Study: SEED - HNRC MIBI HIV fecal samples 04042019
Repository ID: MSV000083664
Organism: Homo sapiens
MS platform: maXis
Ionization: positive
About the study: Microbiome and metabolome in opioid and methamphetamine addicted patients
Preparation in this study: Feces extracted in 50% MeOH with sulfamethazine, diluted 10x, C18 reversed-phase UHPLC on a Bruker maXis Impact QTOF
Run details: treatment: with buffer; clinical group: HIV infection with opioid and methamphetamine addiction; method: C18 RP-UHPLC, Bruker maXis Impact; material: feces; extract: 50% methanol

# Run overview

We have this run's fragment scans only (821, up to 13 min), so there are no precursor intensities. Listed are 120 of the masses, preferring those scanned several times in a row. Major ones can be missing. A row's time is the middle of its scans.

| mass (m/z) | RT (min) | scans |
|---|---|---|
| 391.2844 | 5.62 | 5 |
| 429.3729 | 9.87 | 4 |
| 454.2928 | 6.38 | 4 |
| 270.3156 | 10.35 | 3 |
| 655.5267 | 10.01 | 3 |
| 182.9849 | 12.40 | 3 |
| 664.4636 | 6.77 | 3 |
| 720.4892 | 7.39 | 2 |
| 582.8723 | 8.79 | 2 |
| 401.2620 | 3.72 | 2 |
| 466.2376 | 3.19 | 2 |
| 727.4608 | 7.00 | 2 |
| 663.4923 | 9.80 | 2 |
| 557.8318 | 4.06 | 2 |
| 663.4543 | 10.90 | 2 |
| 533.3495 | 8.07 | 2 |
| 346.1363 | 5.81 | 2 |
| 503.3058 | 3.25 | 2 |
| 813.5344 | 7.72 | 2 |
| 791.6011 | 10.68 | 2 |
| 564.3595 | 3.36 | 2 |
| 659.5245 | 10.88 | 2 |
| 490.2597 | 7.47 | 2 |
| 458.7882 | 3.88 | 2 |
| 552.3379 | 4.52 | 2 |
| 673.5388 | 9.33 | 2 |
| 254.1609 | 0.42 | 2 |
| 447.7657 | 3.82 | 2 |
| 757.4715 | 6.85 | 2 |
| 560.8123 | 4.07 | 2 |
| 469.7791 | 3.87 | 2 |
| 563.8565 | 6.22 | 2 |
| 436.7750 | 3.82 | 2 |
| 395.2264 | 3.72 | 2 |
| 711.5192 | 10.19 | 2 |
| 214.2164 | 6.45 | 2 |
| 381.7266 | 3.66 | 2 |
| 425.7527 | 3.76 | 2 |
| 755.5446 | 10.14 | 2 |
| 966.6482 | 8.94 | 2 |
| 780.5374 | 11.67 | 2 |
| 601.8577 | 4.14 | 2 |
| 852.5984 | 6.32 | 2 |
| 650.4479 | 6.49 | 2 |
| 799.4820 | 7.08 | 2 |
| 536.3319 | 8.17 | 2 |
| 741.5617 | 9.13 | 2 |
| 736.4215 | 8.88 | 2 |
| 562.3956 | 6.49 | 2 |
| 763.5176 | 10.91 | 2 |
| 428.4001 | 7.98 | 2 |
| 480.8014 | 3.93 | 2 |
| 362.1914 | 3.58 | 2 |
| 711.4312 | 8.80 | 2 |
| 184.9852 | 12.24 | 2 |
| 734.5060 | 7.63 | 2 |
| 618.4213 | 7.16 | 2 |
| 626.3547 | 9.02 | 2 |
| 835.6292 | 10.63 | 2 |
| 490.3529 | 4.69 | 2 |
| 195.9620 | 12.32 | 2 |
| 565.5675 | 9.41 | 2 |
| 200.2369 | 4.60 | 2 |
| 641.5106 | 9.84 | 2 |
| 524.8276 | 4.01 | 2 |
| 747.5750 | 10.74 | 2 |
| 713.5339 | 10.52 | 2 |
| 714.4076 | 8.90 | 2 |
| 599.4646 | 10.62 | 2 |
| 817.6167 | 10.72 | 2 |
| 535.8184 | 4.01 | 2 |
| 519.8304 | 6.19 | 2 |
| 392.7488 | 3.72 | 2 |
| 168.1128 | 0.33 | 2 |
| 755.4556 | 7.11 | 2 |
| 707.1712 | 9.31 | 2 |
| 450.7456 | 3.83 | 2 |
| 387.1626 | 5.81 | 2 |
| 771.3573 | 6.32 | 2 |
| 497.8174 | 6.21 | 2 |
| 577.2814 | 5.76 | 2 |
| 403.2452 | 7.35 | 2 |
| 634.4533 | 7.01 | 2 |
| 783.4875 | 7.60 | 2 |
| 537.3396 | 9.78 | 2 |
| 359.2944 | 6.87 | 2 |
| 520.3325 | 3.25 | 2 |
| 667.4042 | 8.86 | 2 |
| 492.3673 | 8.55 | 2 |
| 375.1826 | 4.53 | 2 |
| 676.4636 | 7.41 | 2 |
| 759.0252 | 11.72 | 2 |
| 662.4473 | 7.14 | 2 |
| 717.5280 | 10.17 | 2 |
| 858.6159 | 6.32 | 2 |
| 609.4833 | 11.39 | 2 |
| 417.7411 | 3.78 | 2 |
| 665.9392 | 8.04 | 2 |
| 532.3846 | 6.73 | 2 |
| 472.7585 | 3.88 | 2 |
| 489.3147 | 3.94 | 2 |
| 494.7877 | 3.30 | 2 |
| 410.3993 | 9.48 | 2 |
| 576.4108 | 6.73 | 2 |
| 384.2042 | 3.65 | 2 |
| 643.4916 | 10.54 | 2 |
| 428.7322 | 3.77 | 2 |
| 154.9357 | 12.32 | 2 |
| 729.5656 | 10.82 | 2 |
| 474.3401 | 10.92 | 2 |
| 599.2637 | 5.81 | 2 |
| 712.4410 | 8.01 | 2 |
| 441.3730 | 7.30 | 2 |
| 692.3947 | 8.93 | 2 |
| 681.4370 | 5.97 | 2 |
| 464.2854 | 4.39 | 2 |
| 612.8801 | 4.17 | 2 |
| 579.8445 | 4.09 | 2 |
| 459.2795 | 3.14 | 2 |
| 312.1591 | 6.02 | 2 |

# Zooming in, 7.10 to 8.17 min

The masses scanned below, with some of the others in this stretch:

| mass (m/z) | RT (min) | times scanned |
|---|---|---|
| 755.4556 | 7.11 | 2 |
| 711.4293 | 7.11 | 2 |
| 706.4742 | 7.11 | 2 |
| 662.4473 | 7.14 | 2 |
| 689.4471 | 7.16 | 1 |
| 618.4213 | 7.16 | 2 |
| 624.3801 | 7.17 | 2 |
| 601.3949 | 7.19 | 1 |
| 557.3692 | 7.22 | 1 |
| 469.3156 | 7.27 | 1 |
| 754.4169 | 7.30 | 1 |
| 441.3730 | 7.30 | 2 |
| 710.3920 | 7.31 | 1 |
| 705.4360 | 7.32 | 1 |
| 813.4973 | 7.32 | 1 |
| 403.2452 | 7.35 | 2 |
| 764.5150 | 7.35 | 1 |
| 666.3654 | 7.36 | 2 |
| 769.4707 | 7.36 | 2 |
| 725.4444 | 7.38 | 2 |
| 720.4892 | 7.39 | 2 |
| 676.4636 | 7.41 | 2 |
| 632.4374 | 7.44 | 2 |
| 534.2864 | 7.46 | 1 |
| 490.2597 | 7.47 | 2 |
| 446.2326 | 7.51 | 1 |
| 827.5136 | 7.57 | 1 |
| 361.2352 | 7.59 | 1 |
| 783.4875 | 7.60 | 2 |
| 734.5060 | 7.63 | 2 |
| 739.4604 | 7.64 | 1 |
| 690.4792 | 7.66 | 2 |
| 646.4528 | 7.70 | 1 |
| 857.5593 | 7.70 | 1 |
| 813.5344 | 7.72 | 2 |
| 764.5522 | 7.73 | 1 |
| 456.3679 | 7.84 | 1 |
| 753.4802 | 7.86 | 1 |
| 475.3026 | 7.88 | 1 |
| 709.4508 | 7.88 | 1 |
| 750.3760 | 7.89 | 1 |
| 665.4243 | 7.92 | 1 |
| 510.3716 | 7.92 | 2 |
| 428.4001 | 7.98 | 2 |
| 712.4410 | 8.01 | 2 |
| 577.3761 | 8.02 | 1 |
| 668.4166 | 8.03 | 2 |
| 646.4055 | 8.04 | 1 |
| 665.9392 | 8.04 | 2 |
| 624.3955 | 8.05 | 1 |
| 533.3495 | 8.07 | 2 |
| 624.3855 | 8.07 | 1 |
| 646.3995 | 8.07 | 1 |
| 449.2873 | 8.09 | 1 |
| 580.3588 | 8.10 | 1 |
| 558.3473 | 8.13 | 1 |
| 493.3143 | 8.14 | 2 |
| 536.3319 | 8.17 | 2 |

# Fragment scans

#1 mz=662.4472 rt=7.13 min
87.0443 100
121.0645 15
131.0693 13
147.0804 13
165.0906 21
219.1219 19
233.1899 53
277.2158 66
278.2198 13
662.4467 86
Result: [M+NH4]+ of C34H60O11; a weak lead is CCCCCCCCc1ccc(OCCOCCOCCOCCOCCOCCOCCOCCOCCOC(C)=O)cc1 or something close to it. (p = 0.52).
Peak formulas, by exact mass:
  m/z 662.4467 precursor
  m/z 277.2158 C18H29O2+
  m/z 233.1899 C16H25O+
  m/z 219.1219 C10H19O5+
  m/z 165.0906 C10H13O2+
  m/z 147.0804 C10H11O+
  m/z 131.0693 C6H11O3+
  m/z 121.0645 C8H9O+
  m/z 87.0443 C4H7O2+
Candidates for C34H60O11 [M+NH4]+, with the chance of each:
  CCCCCCCCc1ccc(OCCOCCOCCOCCOCCOCCOCCOCCOCCOC(C)=O)cc1, p=0.22
  CC(=O)OCCOCCOCCOCCOCCOCCOCCOCCOCCOc1ccc(C(C)(C)CC(C)(C)C)cc1 (in silico), p=0.06
  something else, p=0.72

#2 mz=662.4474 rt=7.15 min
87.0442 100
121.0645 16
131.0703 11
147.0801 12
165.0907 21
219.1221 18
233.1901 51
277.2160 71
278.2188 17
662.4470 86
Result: [M+NH4]+ of C34H60O11; a weak lead is CCCCCCCCc1ccc(OCCOCCOCCOCCOCCOCCOCCOCCOCCOC(C)=O)cc1 or something close to it. (p = 0.52).
Peak formulas, by exact mass:
  m/z 662.4470 precursor
  m/z 277.2160 C18H29O2+
  m/z 233.1901 C16H25O+
  m/z 219.1221 C10H19O5+
  m/z 165.0907 C10H13O2+
  m/z 147.0801 C10H11O+
  m/z 131.0703 C6H11O3+
  m/z 121.0645 C8H9O+
  m/z 87.0442 C4H7O2+
Candidates for C34H60O11 [M+NH4]+, with the chance of each:
  CCCCCCCCc1ccc(OCCOCCOCCOCCOCCOCCOCCOCCOCCOC(C)=O)cc1, p=0.22
  CC(=O)OCCOCCOCCOCCOCCOCCOCCOCCOCCOc1ccc(C(C)(C)CC(C)(C)C)cc1 (in silico), p=0.06
  something else, p=0.72

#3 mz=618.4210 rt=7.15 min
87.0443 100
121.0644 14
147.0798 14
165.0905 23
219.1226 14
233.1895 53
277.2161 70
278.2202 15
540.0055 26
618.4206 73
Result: [M+NH4]+ of C32H56O10; a weak lead is CCCCCCCCc1ccc(OCCOCCOCCOCCOCCOCCOCCOCCOC(C)=O)cc1 or something close to it. (p = 0.51).
Peak formulas, by exact mass:
  m/z 618.4206 precursor
  m/z 277.2161 C18H29O2+
  m/z 233.1895 C16H25O+
  m/z 219.1226 C10H19O5+
  m/z 165.0905 C10H13O2+
  m/z 147.0798 C10H11O+
  m/z 121.0644 C8H9O+
  m/z 87.0443 C4H7O2+
Candidates for C32H56O10 [M+NH4]+, with the chance of each:
  CCCCCCCCc1ccc(OCCOCCOCCOCCOCCOCCOCCOCCOC(C)=O)cc1, p=0.28
  CC(=O)OCCOCCOCCOCCOCCOCCOCCOCCOc1ccc(C(C)(C)CC(C)(C)C)cc1 (in silico), p=0.11
  something else, p=0.61

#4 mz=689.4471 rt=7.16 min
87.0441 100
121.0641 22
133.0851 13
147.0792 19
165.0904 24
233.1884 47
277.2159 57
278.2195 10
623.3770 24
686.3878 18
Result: Likely formula C36H64O12 ([M+H]+, ion C36H65O12+). (p = 0.89).
Peak formulas, by exact mass:
  m/z 623.3770 C34H55O10+
  m/z 277.2159 C18H29O2+
  m/z 165.0904 C10H13O2+
  m/z 133.0851 C6H13O3+
  m/z 121.0641 C8H9O+
  m/z 87.0441 C4H7O2+
Candidates for C36H64O12 [M+H]+, with the chance of each:
  CCCCCCCCc1ccc(OCCOCCOCCOCCOCCOCCOCCOCCOCCOCCOC(C)=O)cc1, p=0.50
  CC(=O)OCCOCCOCCOCCOCCOCCOCCOCCOCCOCCOc1ccc(C(C)(C)CC(C)(C)C)cc1 (in silico), p=0.04
  something else, p=0.46

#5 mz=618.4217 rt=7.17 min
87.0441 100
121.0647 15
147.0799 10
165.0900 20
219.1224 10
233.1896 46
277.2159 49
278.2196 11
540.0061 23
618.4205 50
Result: [M+NH4]+ of C32H56O10; a weak lead is CCCCCCCCc1ccc(OCCOCCOCCOCCOCCOCCOCCOCCOC(C)=O)cc1 or something close to it. (p = 0.51).
Peak formulas, by exact mass:
  m/z 618.4205 precursor
  m/z 277.2159 C18H29O2+
  m/z 233.1896 C16H25O+
  m/z 219.1224 C10H19O5+
  m/z 165.0900 C10H13O2+
  m/z 147.0799 C10H11O+
  m/z 121.0647 C8H9O+
  m/z 87.0441 C4H7O2+
Candidates for C32H56O10 [M+NH4]+, with the chance of each:
  CCCCCCCCc1ccc(OCCOCCOCCOCCOCCOCCOCCOCCOC(C)=O)cc1, p=0.28
  CC(=O)OCCOCCOCCOCCOCCOCCOCCOCCOc1ccc(C(C)(C)CC(C)(C)C)cc1 (in silico), p=0.11
  something else, p=0.61

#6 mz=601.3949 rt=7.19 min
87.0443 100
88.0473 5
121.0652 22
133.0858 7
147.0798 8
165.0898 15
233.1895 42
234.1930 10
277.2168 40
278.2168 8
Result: Elutes with scan 3, and together they fit one molecule, C32H56O10, as [M+NH4]+ there and [M+H]+ here. Tentatively CCCCCCCCc1ccc(OCCOCCOCCOCCOCCOCCOCCOCCOC(C)=O)cc1 (C32H56O10, [M+H]+). (p = 0.61). Likely class: Phenol ethers.
Peak formulas, by exact mass:
  m/z 277.2168 C18H29O2+
  m/z 233.1895 C16H25O+
  m/z 147.0798 C10H11O+
  m/z 133.0858 C6H13O3+
  m/z 121.0652 C8H9O+
  m/z 87.0443 C4H7O2+
Candidates for C32H56O10 [M+H]+, with the chance of each:
  CCCCCCCCc1ccc(OCCOCCOCCOCCOCCOCCOCCOCCOC(C)=O)cc1, p=0.61
  CCCCCCCCc1ccc(OCCOCCOCCOCCOCCOCCOCCOCCC(=O)OC)cc1, p=0.03
  something else, p=0.36

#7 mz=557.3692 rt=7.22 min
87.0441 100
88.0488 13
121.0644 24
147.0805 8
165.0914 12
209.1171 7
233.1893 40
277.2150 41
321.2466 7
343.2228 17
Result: Tentatively CCCCCCCCc1ccc(OCCOCCOCCOCCOCCOCCOCCOC(C)=O)cc1 (C30H52O9, [M+H]+). (p = 0.61). Likely class: Phenol ethers.
Peak formulas, by exact mass:
  m/z 277.2150 C18H29O2+
  m/z 233.1893 C16H25O+
  m/z 209.1171 C12H17O3+
  m/z 165.0914 C10H13O2+
  m/z 147.0805 C10H11O+
  m/z 121.0644 C8H9O+
  m/z 87.0441 C4H7O2+
Candidates for C30H52O9 [M+H]+, with the chance of each:
  CCCCCCCCc1ccc(OCCOCCOCCOCCOCCOCCOCCOC(C)=O)cc1, p=0.61
  something else, p=0.39

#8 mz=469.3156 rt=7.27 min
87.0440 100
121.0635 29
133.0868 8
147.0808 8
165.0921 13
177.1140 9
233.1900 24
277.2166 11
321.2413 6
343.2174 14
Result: Likely formula C26H44O7 ([M+H]+, ion C26H45O7+). (p = 0.95). Likely class: Phenol ethers.
Peak formulas, by exact mass:
  m/z 321.2413 C20H33O3+
  m/z 277.2166 C18H29O2+
  m/z 233.1900 C16H25O+
  m/z 147.0808 C10H11O+
  m/z 87.0440 C4H7O2+
Candidates for C26H44O7 [M+H]+, with the chance of each:
  CCCCCCCCc1ccc(OCCOCCOCCOCCOCCOC(C)=O)cc1, p=0.44
  something else, p=0.56

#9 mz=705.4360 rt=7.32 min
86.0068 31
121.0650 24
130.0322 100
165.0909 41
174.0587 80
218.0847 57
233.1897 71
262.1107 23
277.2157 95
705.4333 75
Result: Low-mass fragments fit 121.0650 C8H9O+. No formula scored well. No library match.

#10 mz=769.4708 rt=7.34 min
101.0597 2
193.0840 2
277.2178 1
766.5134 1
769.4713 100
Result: Likely formula C39H70O13 ([M+Na]+, ion C39H70NaO13+). This ion alone may not settle the call. (p = 0.92).
Peak formulas, by exact mass:
  m/z 769.4713 precursor
  m/z 193.0840 C9H14NaO3+
  m/z 101.0597 C5H9O2+

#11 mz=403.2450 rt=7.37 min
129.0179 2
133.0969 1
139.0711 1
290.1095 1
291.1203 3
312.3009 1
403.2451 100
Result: Likely formula C22H36O5 ([M+Na]+, ion C22H36NaO5+). A better scan would help confirm this. (p = 0.74).
Peak formulas, by exact mass:
  m/z 403.2451 precursor
  m/z 291.1203 C14H20NaO5+
  m/z 129.0179 C5H5O4+

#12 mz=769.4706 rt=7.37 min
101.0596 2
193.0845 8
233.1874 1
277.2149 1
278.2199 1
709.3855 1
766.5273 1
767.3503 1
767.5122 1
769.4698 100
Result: The ion is C39H70NaO13+. This ion alone may not settle the call.

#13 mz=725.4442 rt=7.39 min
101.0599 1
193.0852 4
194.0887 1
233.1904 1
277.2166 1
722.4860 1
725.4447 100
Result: Best ion formula, uncertain: C43H67O5P2+. A better scan would help confirm this.

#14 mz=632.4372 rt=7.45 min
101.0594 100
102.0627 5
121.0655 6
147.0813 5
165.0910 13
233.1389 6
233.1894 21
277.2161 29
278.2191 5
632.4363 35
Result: Likely formula C33H58O10 ([M+NH4]+, ion C33H62NO10+). (p = 0.98).
Peak formulas, by exact mass:
  m/z 632.4363 precursor
  m/z 277.2161 C18H29O2+
  m/z 233.1894 C16H25O+
  m/z 233.1389 C11H21O5+
  m/z 165.0910 C10H13O2+
  m/z 121.0655 C8H9O+
  m/z 101.0594 C5H9O2+
Candidates for C33H58O10 [M+NH4]+, with the chance of each:
  CCC(=O)OCCOCCOCCOCCOCCOCCOCCOCCOc1ccc(C(C)(C)CC(C)(C)C)cc1 (in silico), p=0.08
  CCCCCCCCc1ccc(OCCOCCOCCOCCOCCOCCOCCOCCC(=O)OCC)cc1, p=0.03
  something else, p=0.89

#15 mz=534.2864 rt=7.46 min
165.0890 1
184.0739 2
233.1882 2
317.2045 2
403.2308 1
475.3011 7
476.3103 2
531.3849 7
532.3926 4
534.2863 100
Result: Best ion formula, uncertain: C27H45NNaO6S+. (p = 0.73).
Peak formulas, by exact mass:
  m/z 534.2863 precursor
  m/z 476.3103 C26H45NaO6+•
  m/z 475.3011 C26H44NaO6+ loss of CHNS
  m/z 403.2308 C24H35O3S+
  m/z 233.1882 C14H26NaO+
  m/z 165.0890 C8H14NaO2+

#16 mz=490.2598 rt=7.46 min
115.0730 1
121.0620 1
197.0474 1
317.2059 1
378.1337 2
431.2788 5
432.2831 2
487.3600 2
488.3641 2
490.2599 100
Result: Best ion formula, uncertain: C25H41NNaO5S+. This ion alone may not settle the call.

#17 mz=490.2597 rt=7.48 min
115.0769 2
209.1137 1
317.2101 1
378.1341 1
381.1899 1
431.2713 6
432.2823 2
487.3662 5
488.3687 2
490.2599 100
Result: Best ion formula, uncertain: C25H41NNaO5S+. This ion alone may not settle the call.

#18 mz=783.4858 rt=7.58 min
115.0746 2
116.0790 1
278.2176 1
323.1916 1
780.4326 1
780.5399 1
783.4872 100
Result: The ion is C40H72NaO13+. This ion alone may not settle the call.

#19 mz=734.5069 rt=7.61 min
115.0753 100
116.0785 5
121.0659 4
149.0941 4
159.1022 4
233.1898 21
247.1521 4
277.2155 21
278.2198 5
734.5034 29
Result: Tentatively CCCCCCCCc1ccc(OCCOCCOCCOCCOCCOCCOCCOCCOCCOCCOC(=O)CCC)cc1 (C38H68O12, [M+NH4]+). (p = 0.60). Likely class: Phenol ethers.
Peak formulas, by exact mass:
  m/z 734.5034 precursor
  m/z 277.2155 C18H29O2+
  m/z 233.1898 C16H25O+
  m/z 159.1022 C8H15O3+
  m/z 115.0753 C6H11O2+
Candidates, with the chance of each:
  CCCCCCCCc1ccc(OCCOCCOCCOCCOCCOCCOCCOCCOCCOCCOC(=O)CCC)cc1 as [M+NH4]+, p=0.60
  C=COCCOCCOCCOCCOCCOCCOCCOCCOCCOCCOCCOc1ccc(CCCCCCCC)cc1 as [M+NH4]+, p=0.05
  CCCCCCCCc1ccc(OCCOCCOCCOCCOCCOCCOCCOCCOCCOCCOCCOCCN)cc1 as [M+H]+, p=0.04
  CCCC(=O)OCCOCCOCCOCCOCCOCCOCCOCCOCCOCCOc1ccc(C(C)(C)CC(C)(C)C)cc1 as [M+NH4]+ (in silico), p=0.03
  something else, p=0.28

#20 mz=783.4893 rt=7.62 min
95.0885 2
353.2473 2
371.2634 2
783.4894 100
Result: Best ion formula, uncertain: C40H72NaO13+. This ion alone may not settle the call.

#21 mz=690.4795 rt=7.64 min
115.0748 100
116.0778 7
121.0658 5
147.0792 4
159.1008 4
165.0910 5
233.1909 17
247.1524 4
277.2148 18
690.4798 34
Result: Tentatively CCCCCCCCc1ccc(OCCOCCOCCOCCOCCOCCOCCOCCOCCOC(=O)CCC)cc1 (C36H64O11, [M+NH4]+). (p = 0.62).
Peak formulas, by exact mass:
  m/z 690.4798 precursor
  m/z 277.2148 C18H29O2+
  m/z 165.0910 C10H13O2+
  m/z 159.1008 C8H15O3+
  m/z 115.0748 C6H11O2+
Candidates, with the chance of each:
  CCCCCCCCc1ccc(OCCOCCOCCOCCOCCOCCOCCOCCOCCOC(=O)CCC)cc1 as [M+NH4]+, p=0.62
  C=COCCOCCOCCOCCOCCOCCOCCOCCOCCOCCOc1ccc(CCCCCCCC)cc1 as [M+NH4]+, p=0.06
  CCCCCCCCc1ccc(OCCOCCOCCOCCOCCOCCOCCOCCOCCOCCOCCN)cc1 as [M+H]+, p=0.05
  something else, p=0.27

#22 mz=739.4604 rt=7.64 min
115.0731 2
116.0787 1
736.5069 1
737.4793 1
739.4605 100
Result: Comes out with scan 19, and together they fit one molecule, C38H68O12, as [M+NH4]+ there and [M+Na]+ here. That would make the ion C38H68NaO12+.

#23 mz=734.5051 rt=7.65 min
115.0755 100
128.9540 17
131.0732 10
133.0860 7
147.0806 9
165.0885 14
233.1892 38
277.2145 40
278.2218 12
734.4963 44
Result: Tentatively CCCCCCCCc1ccc(OCCOCCOCCOCCOCCOCCOCCOCCOCCOCCOC(=O)CCC)cc1 (C38H68O12, [M+NH4]+). (p = 0.59). Likely class: Phenol ethers.
Peak formulas, by exact mass:
  m/z 734.4963 precursor
  m/z 233.1892 C16H25O+
  m/z 147.0806 C10H11O+
  m/z 133.0860 C6H13O3+
  m/z 115.0755 C6H11O2+
Candidates, with the chance of each:
  CCCCCCCCc1ccc(OCCOCCOCCOCCOCCOCCOCCOCCOCCOCCOC(=O)CCC)cc1 as [M+NH4]+, p=0.59
  C=COCCOCCOCCOCCOCCOCCOCCOCCOCCOCCOCCOc1ccc(CCCCCCCC)cc1 as [M+NH4]+, p=0.05
  CCCCCCCCc1ccc(OCCOCCOCCOCCOCCOCCOCCOCCOCCOCCOCCOCCN)cc1 as [M+H]+, p=0.04
  CCCC(=O)OCCOCCOCCOCCOCCOCCOCCOCCOCCOCCOc1ccc(C(C)(C)CC(C)(C)C)cc1 as [M+NH4]+ (in silico), p=0.03
  something else, p=0.29

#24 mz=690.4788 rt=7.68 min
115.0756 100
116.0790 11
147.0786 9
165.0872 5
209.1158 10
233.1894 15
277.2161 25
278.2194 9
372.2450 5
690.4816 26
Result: Best ion formula, uncertain: C36H68NO11+. This ion alone may not settle the call. (p = 0.52).
Peak formulas, by exact mass:
  m/z 690.4816 precursor
  m/z 277.2161 C18H29O2+
  m/z 233.1894 C16H25O+
  m/z 115.0756 C6H11O2+

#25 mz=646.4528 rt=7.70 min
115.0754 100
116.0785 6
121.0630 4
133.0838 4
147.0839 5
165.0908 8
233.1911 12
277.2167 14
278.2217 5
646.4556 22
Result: Tentatively CCCCCCCCc1ccc(OCCOCCOCCOCCOCCOCCOCCOCCOC(=O)CCC)cc1 (C34H60O10, [M+NH4]+). (p = 0.70). Likely class: Benzene and substituted derivatives.
Peak formulas, by exact mass:
  m/z 646.4556 precursor
  m/z 277.2167 C18H29O2+
  m/z 165.0908 C10H13O2+
  m/z 115.0754 C6H11O2+
Candidates, with the chance of each:
  CCCCCCCCc1ccc(OCCOCCOCCOCCOCCOCCOCCOCCOC(=O)CCC)cc1 as [M+NH4]+, p=0.70
  CCCCCCCCc1ccc(OCCOCCOCCOCCOCCOCCOCCOCCOCCOCCN)cc1 as [M+H]+, p=0.05
  C=COCCOCCOCCOCCOCCOCCOCCOCCOCCOc1ccc(CCCCCCCC)cc1 as [M+NH4]+, p=0.05
  something else, p=0.20

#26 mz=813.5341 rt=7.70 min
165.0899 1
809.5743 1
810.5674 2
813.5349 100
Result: Best ion formula, uncertain: C42H78NaO13+. This ion alone may not settle the call.

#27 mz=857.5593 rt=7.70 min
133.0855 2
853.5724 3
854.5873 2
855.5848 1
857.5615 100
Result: Best ion formula, uncertain: C44H82NaO14+. This ion alone may not settle the call.

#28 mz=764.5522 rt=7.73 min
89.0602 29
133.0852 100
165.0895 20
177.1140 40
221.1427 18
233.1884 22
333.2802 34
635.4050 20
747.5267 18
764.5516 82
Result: The ion is C40H78NO12+. A better scan would help confirm this.

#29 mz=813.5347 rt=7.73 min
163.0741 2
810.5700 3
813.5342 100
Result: Best ion formula, uncertain: C42H78NaO13+. This ion alone may not settle the call.

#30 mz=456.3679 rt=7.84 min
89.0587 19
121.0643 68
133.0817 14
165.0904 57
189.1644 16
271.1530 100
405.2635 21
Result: Likely formula C26H46O5 ([M+NH4]+, ion C26H50NO5+). (p = 0.96). Likely class: Benzene and substituted derivatives.
Peak formulas, by exact mass:
  m/z 271.1530 C14H23O5+
  m/z 189.1644 C14H21+
  m/z 165.0904 C10H13O2+
  m/z 121.0643 C8H9O+
Candidates for C26H46O5 [M+NH4]+, with the chance of each:
  CC(C)(C)CC(C)(C)c1ccc(OCCOCCOCCOCCOC(C)(C)C)cc1 (in silico), p=0.13
  something else, p=0.87

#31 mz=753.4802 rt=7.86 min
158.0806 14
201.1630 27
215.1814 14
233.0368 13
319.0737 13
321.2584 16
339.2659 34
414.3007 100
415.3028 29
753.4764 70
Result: No formula scored well. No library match.

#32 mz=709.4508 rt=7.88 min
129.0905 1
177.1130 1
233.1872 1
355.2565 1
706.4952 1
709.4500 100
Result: Best ion formula, uncertain: C37H66NaO11+. This ion alone may not settle the call.

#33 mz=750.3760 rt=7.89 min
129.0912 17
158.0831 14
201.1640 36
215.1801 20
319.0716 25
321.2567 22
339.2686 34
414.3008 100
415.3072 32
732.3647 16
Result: Ion C39H50F2N7O6+; neutral C39H49F2N7O6, RDBE 18; structure open.
Peak formulas, by exact mass:
  m/z 732.3647 C39H48F2N7O5+ loss of H2O
  m/z 158.0831 C5H9FN5+
  m/z 129.0912 C7H13O2+

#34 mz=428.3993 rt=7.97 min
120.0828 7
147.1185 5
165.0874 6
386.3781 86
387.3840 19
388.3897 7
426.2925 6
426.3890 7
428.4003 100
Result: Best ion formula, uncertain: C28H50N3+. (p = 0.58).
Peak formulas, by exact mass:
  m/z 428.4003 precursor
  m/z 386.3781 C27H48N+ loss of CH2N2

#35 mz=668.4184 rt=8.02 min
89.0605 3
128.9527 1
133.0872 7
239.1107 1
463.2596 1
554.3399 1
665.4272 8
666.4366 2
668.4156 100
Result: Best ion formula, uncertain: C36H62NO8S+. A better scan would help confirm this.

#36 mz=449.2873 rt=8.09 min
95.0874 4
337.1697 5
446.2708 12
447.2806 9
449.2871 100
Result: The ion is C24H42NaO6+. This ion alone may not settle the call.

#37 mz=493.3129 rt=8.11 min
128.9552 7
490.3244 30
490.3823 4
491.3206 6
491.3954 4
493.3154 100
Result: Best ion formula, uncertain: C26H46NaO7+. This ion alone may not settle the call.

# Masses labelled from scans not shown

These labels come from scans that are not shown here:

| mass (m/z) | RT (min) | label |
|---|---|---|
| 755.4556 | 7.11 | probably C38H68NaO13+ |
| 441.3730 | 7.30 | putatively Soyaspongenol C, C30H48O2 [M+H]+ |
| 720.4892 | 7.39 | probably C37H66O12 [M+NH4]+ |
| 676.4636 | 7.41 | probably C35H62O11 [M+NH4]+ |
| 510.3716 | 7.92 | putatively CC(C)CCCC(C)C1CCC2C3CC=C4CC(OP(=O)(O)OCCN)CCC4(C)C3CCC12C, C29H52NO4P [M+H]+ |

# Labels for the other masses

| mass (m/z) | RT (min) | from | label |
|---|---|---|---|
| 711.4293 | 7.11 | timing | probably [M+Na]+ of the molecule that gives 689.4471 (C36H64O12) |
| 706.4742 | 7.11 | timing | probably [M+NH4]+ of the molecule that gives 689.4471 (C36H64O12) |
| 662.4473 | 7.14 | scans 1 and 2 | tentatively CCCCCCCCc1ccc(OCCOCCOCCOCCOCCOCCOCCOCCOCCOC(C)=O)cc1 or an isomer, C34H60O11 [M+NH4]+, usually a lab contaminant |
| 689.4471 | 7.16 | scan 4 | probably C36H64O12 [M+H]+ |
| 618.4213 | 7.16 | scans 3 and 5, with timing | probably [M+NH4]+ of the molecule that gives 601.3949 (C32H56O10), usually a lab contaminant |
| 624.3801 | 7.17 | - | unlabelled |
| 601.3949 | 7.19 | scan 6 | tentatively CCCCCCCCc1ccc(OCCOCCOCCOCCOCCOCCOCCOCCOC(C)=O)cc1, C32H56O10 [M+H]+, usually a lab contaminant |
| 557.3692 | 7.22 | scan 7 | tentatively CCCCCCCCc1ccc(OCCOCCOCCOCCOCCOCCOCCOC(C)=O)cc1, C30H52O9 [M+H]+, usually a lab contaminant |
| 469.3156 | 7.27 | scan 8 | probably C26H44O7 [M+H]+ |
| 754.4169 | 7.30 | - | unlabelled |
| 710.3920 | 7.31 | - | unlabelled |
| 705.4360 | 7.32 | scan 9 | unlabelled |
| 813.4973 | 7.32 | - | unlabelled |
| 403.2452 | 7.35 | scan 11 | probably C22H36O5 [M+Na]+ |
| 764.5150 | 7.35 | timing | probably [M+NH4]+ of the molecule that gives 769.4707 (C39H70O13) |
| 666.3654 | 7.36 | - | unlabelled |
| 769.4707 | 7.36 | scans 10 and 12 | probably C39H70O13 [M+Na]+ |
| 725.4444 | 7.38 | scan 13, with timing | tentatively C43H67O5P2+, though it may just be [M+Na]+ of the molecule that gives 720.4892 (C37H66O12) |
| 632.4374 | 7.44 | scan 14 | probably C33H58O10 [M+NH4]+ |
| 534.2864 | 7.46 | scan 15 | tentatively C27H45NNaO6S+ |
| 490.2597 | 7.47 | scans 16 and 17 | tentatively C25H41NNaO5S+ |
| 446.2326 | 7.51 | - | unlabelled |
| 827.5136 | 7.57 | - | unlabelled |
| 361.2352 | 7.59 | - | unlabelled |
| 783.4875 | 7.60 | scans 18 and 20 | probably C40H72NaO13+ |
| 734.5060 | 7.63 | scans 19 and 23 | tentatively CCCCCCCCc1ccc(OCCOCCOCCOCCOCCOCCOCCOCCOCCOCCOC(=O)CCC)cc1, C38H68O12 [M+NH4]+, usually a lab contaminant |
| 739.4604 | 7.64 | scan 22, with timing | probably [M+Na]+ of the molecule that gives 734.5060 (C38H68O12), usually a lab contaminant |
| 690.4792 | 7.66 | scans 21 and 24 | tentatively CCCCCCCCc1ccc(OCCOCCOCCOCCOCCOCCOCCOCCOCCOC(=O)CCC)cc1, C36H64O11 [M+NH4]+, usually a lab contaminant |
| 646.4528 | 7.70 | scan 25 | tentatively CCCCCCCCc1ccc(OCCOCCOCCOCCOCCOCCOCCOCCOC(=O)CCC)cc1, C34H60O10 [M+NH4]+, usually a lab contaminant |
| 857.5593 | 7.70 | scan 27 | tentatively C44H82NaO14+ |
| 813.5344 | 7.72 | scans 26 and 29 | tentatively C42H78NaO13+ |
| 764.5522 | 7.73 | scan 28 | probably C40H78NO12+ |
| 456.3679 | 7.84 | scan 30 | probably C26H46O5 [M+NH4]+ |
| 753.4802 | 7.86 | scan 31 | unlabelled |
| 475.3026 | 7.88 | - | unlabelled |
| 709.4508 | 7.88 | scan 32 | tentatively C37H66NaO11+ |
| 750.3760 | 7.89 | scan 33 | C39H50F2N7O6+ |
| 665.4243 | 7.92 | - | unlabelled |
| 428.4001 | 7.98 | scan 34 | tentatively C28H50N3+ |
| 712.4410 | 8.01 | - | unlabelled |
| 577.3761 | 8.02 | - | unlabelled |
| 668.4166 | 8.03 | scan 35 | tentatively C36H62NO8S+ |
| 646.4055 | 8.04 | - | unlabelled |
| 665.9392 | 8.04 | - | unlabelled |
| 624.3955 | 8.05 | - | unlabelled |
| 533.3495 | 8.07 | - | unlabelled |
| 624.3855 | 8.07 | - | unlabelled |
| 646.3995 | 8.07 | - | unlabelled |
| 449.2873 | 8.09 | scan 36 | probably C24H42NaO6+ |
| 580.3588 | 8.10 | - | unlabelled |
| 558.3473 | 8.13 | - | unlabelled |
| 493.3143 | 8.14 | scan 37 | tentatively C26H46NaO7+ |
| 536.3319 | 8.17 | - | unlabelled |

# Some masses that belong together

- At 7.16 min, 3 masses probably come from one molecule, C36H64O12: 689.4471 [M+H]+, 711.4293 [M+Na]+ and 706.4742 [M+NH4]+.
- At 7.19 min, 2 masses probably come from one molecule, tentatively CCCCCCCCc1ccc(OCCOCCOCCOCCOCCOCCOCCOCCOC(C)=O)cc1 (C32H56O10), usually a lab contaminant: 601.3949 [M+H]+ and 618.4213 [M+NH4]+.
- At 7.36 min, 2 masses probably come from one molecule, C39H70O13: 769.4707 [M+Na]+ and 764.5150 [M+NH4]+.
- At 7.63 min, 2 masses probably come from one molecule, tentatively CCCCCCCCc1ccc(OCCOCCOCCOCCOCCOCCOCCOCCOCCOCCOC(=O)CCC)cc1 (C38H68O12), usually a lab contaminant: 734.5060 [M+NH4]+ and 739.4604 [M+Na]+.